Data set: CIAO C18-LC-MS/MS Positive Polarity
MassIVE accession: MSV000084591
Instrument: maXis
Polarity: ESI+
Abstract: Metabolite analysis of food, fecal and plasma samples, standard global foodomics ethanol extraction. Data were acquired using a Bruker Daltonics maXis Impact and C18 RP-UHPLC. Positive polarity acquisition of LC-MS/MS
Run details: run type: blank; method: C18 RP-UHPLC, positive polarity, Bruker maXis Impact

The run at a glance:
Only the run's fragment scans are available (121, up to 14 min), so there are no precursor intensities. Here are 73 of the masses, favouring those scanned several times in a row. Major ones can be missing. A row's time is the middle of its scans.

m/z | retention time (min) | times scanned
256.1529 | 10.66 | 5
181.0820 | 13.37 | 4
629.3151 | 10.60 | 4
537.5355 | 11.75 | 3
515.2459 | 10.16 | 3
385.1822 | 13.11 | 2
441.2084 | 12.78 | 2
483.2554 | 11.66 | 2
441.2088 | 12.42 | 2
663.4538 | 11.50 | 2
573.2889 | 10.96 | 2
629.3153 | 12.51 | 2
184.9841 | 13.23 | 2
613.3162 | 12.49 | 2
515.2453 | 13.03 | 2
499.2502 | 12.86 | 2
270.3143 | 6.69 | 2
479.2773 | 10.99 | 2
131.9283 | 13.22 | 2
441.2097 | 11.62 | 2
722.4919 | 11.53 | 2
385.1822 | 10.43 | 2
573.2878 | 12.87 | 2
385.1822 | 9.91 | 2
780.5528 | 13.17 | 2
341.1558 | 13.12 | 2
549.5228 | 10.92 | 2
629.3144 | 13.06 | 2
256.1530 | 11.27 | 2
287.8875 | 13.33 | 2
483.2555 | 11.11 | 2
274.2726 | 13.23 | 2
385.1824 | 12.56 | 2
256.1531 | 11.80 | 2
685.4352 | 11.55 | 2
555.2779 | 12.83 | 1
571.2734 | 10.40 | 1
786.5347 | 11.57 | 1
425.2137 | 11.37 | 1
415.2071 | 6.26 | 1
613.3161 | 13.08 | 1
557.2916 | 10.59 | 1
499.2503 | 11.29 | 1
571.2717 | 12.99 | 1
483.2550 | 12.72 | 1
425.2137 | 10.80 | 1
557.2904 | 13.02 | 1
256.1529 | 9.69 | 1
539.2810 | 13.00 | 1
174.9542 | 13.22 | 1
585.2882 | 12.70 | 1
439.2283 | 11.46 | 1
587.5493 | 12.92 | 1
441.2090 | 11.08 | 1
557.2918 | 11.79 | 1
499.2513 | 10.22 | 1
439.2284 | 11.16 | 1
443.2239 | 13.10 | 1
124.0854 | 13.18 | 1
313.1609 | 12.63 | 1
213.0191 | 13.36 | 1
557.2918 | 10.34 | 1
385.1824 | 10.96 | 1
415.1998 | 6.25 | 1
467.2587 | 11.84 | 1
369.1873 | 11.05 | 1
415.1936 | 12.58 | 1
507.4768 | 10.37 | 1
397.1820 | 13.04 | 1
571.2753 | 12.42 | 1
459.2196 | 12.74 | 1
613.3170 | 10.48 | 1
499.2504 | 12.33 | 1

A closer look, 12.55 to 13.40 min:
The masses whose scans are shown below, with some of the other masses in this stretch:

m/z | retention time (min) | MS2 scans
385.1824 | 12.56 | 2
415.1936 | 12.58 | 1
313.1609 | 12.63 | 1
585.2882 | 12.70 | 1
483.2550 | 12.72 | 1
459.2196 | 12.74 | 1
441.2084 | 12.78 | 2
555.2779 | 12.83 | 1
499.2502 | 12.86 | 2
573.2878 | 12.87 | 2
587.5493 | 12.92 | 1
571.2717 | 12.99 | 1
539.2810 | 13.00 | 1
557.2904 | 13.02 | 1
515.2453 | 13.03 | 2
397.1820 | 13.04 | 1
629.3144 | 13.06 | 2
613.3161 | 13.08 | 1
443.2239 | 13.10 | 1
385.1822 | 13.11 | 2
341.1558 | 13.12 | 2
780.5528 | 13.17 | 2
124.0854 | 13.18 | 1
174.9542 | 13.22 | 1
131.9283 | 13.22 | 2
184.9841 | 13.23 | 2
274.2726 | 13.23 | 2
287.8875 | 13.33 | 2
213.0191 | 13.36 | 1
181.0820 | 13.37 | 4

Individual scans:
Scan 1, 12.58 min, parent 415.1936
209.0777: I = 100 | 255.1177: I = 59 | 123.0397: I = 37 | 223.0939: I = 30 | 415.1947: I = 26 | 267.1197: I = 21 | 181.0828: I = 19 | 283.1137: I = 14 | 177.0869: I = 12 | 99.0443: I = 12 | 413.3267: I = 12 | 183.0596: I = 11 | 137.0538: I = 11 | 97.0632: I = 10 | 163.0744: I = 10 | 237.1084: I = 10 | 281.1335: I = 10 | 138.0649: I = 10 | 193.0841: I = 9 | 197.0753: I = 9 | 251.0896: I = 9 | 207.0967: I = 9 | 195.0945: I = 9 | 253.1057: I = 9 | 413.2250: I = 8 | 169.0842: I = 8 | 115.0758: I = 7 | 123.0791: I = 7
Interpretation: Best ion formula, uncertain: C18H32NaO9+. This ion alone may not settle the call. Confidence 0.88.
Peak formulas, by exact mass:
97.0632 C4H10NaO+
99.0443 C5H7O2+
115.0758 C6H11O2+
163.0744 C10H11O2+
169.0842 C7H14NaO3+
251.0896 C11H16NaO5+
283.1137 C12H20NaO6+
415.1947 precursor

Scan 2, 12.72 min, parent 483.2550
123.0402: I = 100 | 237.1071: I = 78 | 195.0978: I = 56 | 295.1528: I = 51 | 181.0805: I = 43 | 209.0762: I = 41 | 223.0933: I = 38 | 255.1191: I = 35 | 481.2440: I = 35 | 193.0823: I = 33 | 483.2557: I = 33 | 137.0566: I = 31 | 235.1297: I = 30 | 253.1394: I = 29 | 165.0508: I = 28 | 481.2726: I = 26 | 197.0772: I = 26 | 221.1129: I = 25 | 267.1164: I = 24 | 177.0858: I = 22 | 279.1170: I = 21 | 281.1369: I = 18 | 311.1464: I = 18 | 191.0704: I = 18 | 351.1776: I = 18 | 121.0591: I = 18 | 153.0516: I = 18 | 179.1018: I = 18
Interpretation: Best ion formula, uncertain: C23H40NaO9+. This scan alone may not settle the call. Confidence 0.58.
Peak formulas, by exact mass:
153.0516 C6H10NaO3+
191.0704 C11H11O3+
253.1394 C12H22NaO4+
351.1776 C17H28NaO6+
483.2557 precursor

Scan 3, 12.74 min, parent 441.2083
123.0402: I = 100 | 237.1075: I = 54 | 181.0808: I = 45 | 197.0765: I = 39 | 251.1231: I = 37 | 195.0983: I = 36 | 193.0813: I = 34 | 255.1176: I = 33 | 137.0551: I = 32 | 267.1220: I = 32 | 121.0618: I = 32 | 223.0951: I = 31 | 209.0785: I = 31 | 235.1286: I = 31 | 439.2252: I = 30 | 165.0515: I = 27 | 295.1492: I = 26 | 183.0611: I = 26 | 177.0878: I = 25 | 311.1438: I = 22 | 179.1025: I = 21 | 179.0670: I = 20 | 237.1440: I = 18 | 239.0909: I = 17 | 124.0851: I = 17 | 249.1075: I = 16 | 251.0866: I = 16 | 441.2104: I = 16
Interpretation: Formula: undetermined. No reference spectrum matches.

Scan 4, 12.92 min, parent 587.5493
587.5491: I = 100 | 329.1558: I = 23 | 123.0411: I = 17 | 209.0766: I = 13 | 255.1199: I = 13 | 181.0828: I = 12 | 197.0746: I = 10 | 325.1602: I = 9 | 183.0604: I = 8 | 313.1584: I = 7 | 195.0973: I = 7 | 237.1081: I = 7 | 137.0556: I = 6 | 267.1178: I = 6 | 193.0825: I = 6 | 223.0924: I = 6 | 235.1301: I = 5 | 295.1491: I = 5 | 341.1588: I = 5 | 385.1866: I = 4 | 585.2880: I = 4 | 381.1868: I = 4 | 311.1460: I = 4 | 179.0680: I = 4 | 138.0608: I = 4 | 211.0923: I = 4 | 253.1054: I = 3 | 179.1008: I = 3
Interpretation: Best ion formula, uncertain: C36H72N2NaO2+. This ion alone may not settle the call.

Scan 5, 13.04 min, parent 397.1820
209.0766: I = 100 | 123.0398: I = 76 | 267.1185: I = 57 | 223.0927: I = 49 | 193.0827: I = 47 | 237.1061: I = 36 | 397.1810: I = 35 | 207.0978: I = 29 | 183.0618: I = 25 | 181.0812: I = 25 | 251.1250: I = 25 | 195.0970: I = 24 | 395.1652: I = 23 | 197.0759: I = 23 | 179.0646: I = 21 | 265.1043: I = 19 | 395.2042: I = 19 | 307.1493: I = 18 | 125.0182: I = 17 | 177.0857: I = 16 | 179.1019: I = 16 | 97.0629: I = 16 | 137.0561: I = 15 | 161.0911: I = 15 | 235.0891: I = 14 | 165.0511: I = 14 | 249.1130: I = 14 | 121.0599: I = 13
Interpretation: The ion is C18H30NaO8+. This scan alone may not settle the call.

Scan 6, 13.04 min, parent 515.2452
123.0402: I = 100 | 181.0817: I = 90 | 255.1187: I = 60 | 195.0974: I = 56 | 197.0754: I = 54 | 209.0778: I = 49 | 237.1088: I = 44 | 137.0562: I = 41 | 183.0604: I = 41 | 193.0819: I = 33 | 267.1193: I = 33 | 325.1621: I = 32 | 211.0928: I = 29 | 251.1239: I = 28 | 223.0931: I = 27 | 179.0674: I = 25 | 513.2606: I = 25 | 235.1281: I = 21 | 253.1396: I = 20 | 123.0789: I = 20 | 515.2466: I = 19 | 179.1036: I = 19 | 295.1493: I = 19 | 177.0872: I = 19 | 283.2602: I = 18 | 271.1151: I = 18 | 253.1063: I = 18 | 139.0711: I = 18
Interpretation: Best ion formula, uncertain: C21H35N6O9+. This spectrum alone may not be enough to confirm it. Confidence 0.78.
Peak formulas, by exact mass:
283.2602 C14H31N6+
515.2466 precursor

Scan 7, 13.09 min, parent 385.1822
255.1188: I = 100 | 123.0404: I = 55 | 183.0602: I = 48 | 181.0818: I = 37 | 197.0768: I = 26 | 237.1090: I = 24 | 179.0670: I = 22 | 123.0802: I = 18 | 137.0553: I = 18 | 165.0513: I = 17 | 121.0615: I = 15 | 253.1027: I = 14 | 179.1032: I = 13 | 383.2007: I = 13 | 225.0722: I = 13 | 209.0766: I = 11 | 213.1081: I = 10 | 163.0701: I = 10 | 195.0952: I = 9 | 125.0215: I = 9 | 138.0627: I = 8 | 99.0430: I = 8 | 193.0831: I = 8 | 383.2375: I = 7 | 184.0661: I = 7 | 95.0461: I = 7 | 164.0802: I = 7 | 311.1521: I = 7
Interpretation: Best ion formula, uncertain: C17H30NaO8+. Confidence 0.60.
Peak formulas, by exact mass:
95.0461 C4H8NaO+
99.0430 C5H7O2+
125.0215 C4H6NaO3+
213.1081 C9H18NaO4+
225.0722 C9H14NaO5+

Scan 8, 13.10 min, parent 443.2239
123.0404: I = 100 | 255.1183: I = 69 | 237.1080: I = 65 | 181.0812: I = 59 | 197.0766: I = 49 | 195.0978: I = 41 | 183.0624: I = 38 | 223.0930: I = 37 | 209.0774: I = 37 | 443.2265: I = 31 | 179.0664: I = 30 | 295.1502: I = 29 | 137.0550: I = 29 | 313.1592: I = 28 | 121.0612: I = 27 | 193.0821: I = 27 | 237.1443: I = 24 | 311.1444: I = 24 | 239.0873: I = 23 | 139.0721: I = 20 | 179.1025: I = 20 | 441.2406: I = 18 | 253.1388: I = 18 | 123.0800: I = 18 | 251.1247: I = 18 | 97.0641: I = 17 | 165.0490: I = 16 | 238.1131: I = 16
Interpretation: Best ion formula, uncertain: C20H36NaO9+. This scan alone may not settle the call. Confidence 0.71.
Peak formulas, by exact mass:
97.0641 C6H9O+
237.1443 C12H22NaO3+
239.0873 C10H16NaO5+
251.1247 C12H20NaO4+
311.1444 C14H24NaO6+
443.2265 precursor

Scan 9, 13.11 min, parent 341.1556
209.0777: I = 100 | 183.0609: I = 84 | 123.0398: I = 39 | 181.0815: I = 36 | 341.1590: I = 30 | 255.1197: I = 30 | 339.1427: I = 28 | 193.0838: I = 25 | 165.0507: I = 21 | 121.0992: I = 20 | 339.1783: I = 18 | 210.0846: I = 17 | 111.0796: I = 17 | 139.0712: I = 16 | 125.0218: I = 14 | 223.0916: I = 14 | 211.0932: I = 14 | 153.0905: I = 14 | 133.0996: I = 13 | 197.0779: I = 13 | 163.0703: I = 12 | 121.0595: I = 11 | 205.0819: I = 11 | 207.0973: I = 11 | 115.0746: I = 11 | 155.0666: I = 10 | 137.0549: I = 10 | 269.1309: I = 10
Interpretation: Best ion formula, uncertain: C15H26NaO7+. This ion alone may not settle the call.

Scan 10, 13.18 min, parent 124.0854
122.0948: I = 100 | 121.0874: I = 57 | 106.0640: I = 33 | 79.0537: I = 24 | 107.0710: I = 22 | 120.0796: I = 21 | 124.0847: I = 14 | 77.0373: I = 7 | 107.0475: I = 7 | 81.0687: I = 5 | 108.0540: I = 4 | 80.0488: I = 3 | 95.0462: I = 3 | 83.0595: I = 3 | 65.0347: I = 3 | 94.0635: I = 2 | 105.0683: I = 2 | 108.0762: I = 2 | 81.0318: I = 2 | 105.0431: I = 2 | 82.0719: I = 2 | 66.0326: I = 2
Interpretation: By mass alone: 79.0537 C6H7+. Formula: undetermined. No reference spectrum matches.

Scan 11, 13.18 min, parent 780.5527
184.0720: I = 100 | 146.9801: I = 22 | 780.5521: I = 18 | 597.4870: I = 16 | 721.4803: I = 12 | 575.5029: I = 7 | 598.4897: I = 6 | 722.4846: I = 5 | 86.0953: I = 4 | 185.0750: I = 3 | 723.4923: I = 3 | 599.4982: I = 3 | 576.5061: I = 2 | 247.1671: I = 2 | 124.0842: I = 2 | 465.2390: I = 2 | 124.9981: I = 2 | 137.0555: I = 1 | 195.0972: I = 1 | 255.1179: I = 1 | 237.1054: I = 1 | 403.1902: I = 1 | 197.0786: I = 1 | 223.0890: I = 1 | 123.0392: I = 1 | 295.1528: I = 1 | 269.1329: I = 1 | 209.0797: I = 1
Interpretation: Best ion formula, uncertain: C42H80NNaO8P+. Confidence 0.62. Likely class: Glycerophospholipids.
Peak formulas, by exact mass:
721.4803 C39H71NaO8P+ (loss of C3H9N)
780.5521 precursor

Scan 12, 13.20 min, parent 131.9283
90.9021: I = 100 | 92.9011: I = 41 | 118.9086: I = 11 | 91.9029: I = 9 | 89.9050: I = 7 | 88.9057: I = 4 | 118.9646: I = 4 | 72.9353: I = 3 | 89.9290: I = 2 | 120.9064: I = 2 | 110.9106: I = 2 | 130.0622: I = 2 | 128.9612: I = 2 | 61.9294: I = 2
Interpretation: Reads as inorganic or metal-containing ion. Confidence 0.80.

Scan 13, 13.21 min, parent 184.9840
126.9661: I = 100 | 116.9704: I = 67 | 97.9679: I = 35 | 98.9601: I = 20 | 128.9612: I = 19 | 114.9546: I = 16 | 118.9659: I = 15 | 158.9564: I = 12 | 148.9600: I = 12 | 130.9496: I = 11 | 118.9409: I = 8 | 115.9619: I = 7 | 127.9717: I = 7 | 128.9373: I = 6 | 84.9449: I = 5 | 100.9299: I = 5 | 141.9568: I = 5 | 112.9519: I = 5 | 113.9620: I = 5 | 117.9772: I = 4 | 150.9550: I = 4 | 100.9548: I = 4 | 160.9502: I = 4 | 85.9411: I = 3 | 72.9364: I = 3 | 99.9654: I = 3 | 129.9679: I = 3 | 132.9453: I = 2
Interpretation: Reads as inorganic or metal-containing ion. Confidence 0.80.

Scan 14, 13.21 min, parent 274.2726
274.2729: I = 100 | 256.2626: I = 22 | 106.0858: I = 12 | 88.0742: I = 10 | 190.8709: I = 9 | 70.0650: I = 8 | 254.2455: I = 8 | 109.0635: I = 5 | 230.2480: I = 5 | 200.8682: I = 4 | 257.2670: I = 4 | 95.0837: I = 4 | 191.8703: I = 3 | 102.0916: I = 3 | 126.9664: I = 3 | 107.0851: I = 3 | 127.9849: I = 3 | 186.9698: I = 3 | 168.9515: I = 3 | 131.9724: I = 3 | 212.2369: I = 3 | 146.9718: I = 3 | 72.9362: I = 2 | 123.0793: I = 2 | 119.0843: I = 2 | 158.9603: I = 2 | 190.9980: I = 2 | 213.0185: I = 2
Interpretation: Best ion formula, uncertain: C16H36NO2+.

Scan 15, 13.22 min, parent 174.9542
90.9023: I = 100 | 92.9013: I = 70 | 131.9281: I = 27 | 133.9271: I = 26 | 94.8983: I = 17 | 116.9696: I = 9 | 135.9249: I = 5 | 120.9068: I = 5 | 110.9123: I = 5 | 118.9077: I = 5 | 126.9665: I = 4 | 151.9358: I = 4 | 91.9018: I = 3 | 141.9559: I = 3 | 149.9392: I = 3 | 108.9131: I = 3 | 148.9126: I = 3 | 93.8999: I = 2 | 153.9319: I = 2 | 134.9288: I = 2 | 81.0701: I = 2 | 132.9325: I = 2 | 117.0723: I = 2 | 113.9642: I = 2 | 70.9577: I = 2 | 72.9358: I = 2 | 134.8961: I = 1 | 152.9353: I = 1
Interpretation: Reads as inorganic or metal-containing ion. Confidence 0.80.

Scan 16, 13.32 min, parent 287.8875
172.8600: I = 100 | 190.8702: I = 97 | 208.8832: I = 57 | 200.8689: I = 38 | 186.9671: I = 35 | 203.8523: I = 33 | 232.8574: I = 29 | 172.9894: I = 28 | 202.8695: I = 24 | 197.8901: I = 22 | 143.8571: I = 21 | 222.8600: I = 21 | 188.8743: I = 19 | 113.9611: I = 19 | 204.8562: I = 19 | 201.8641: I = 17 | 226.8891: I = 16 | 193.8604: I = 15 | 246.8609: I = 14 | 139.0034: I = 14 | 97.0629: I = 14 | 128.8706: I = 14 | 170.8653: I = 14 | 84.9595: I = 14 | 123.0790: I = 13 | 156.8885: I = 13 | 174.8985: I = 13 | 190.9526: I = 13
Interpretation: Reads as inorganic or metal-containing ion. Confidence 0.80.

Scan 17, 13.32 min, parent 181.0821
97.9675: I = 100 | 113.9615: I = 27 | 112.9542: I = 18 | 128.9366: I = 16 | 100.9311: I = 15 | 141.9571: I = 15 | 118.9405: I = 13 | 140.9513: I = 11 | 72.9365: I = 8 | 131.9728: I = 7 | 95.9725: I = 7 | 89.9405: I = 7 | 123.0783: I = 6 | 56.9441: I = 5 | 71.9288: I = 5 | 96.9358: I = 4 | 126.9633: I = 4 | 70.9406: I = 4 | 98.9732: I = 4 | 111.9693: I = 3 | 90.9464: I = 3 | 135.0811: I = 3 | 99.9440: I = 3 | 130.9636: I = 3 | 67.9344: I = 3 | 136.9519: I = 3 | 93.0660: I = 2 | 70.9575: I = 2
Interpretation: Reads as inorganic or metal-containing ion. Confidence 0.80.

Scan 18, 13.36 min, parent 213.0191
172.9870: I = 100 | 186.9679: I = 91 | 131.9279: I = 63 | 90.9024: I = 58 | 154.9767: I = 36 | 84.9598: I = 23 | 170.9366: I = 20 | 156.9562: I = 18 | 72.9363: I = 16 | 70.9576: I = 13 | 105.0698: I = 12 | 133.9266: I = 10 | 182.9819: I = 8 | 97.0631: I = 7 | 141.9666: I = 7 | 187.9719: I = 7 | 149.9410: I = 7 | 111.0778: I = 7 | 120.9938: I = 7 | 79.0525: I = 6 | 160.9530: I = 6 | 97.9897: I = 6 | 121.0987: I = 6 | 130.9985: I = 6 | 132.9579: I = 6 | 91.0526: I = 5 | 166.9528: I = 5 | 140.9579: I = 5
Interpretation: Mass differences fit C4H8 to 156.9562. Formula: undetermined. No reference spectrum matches.

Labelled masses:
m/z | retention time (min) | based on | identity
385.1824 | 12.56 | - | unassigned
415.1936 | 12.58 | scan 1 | tentatively C18H32NaO9+
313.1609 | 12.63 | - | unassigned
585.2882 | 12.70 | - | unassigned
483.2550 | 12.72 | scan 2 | tentatively C23H40NaO9+
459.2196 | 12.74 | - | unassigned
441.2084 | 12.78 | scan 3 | unassigned
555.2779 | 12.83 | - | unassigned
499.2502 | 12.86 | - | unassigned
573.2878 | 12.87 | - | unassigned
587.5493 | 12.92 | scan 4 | tentatively C36H72N2NaO2+
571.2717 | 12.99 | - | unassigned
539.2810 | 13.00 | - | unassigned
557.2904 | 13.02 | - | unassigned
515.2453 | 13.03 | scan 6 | tentatively C21H35N6O9+
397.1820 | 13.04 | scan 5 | probably C18H30NaO8+
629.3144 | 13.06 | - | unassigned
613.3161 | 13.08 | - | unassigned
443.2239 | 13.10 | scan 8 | tentatively C20H36NaO9+
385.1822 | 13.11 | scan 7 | tentatively C17H30NaO8+
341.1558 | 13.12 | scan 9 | tentatively C15H26NaO7+
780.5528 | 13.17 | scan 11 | tentatively C42H80NNaO8P+
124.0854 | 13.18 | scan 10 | unassigned
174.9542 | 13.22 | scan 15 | probably an inorganic or metal-containing ion
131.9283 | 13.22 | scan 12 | probably an inorganic or metal-containing ion
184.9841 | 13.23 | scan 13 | probably an inorganic or metal-containing ion
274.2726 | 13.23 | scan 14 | tentatively C16H36NO2+
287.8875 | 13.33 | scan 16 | probably an inorganic or metal-containing ion
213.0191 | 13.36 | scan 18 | unassigned
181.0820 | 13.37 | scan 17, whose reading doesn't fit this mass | unassigned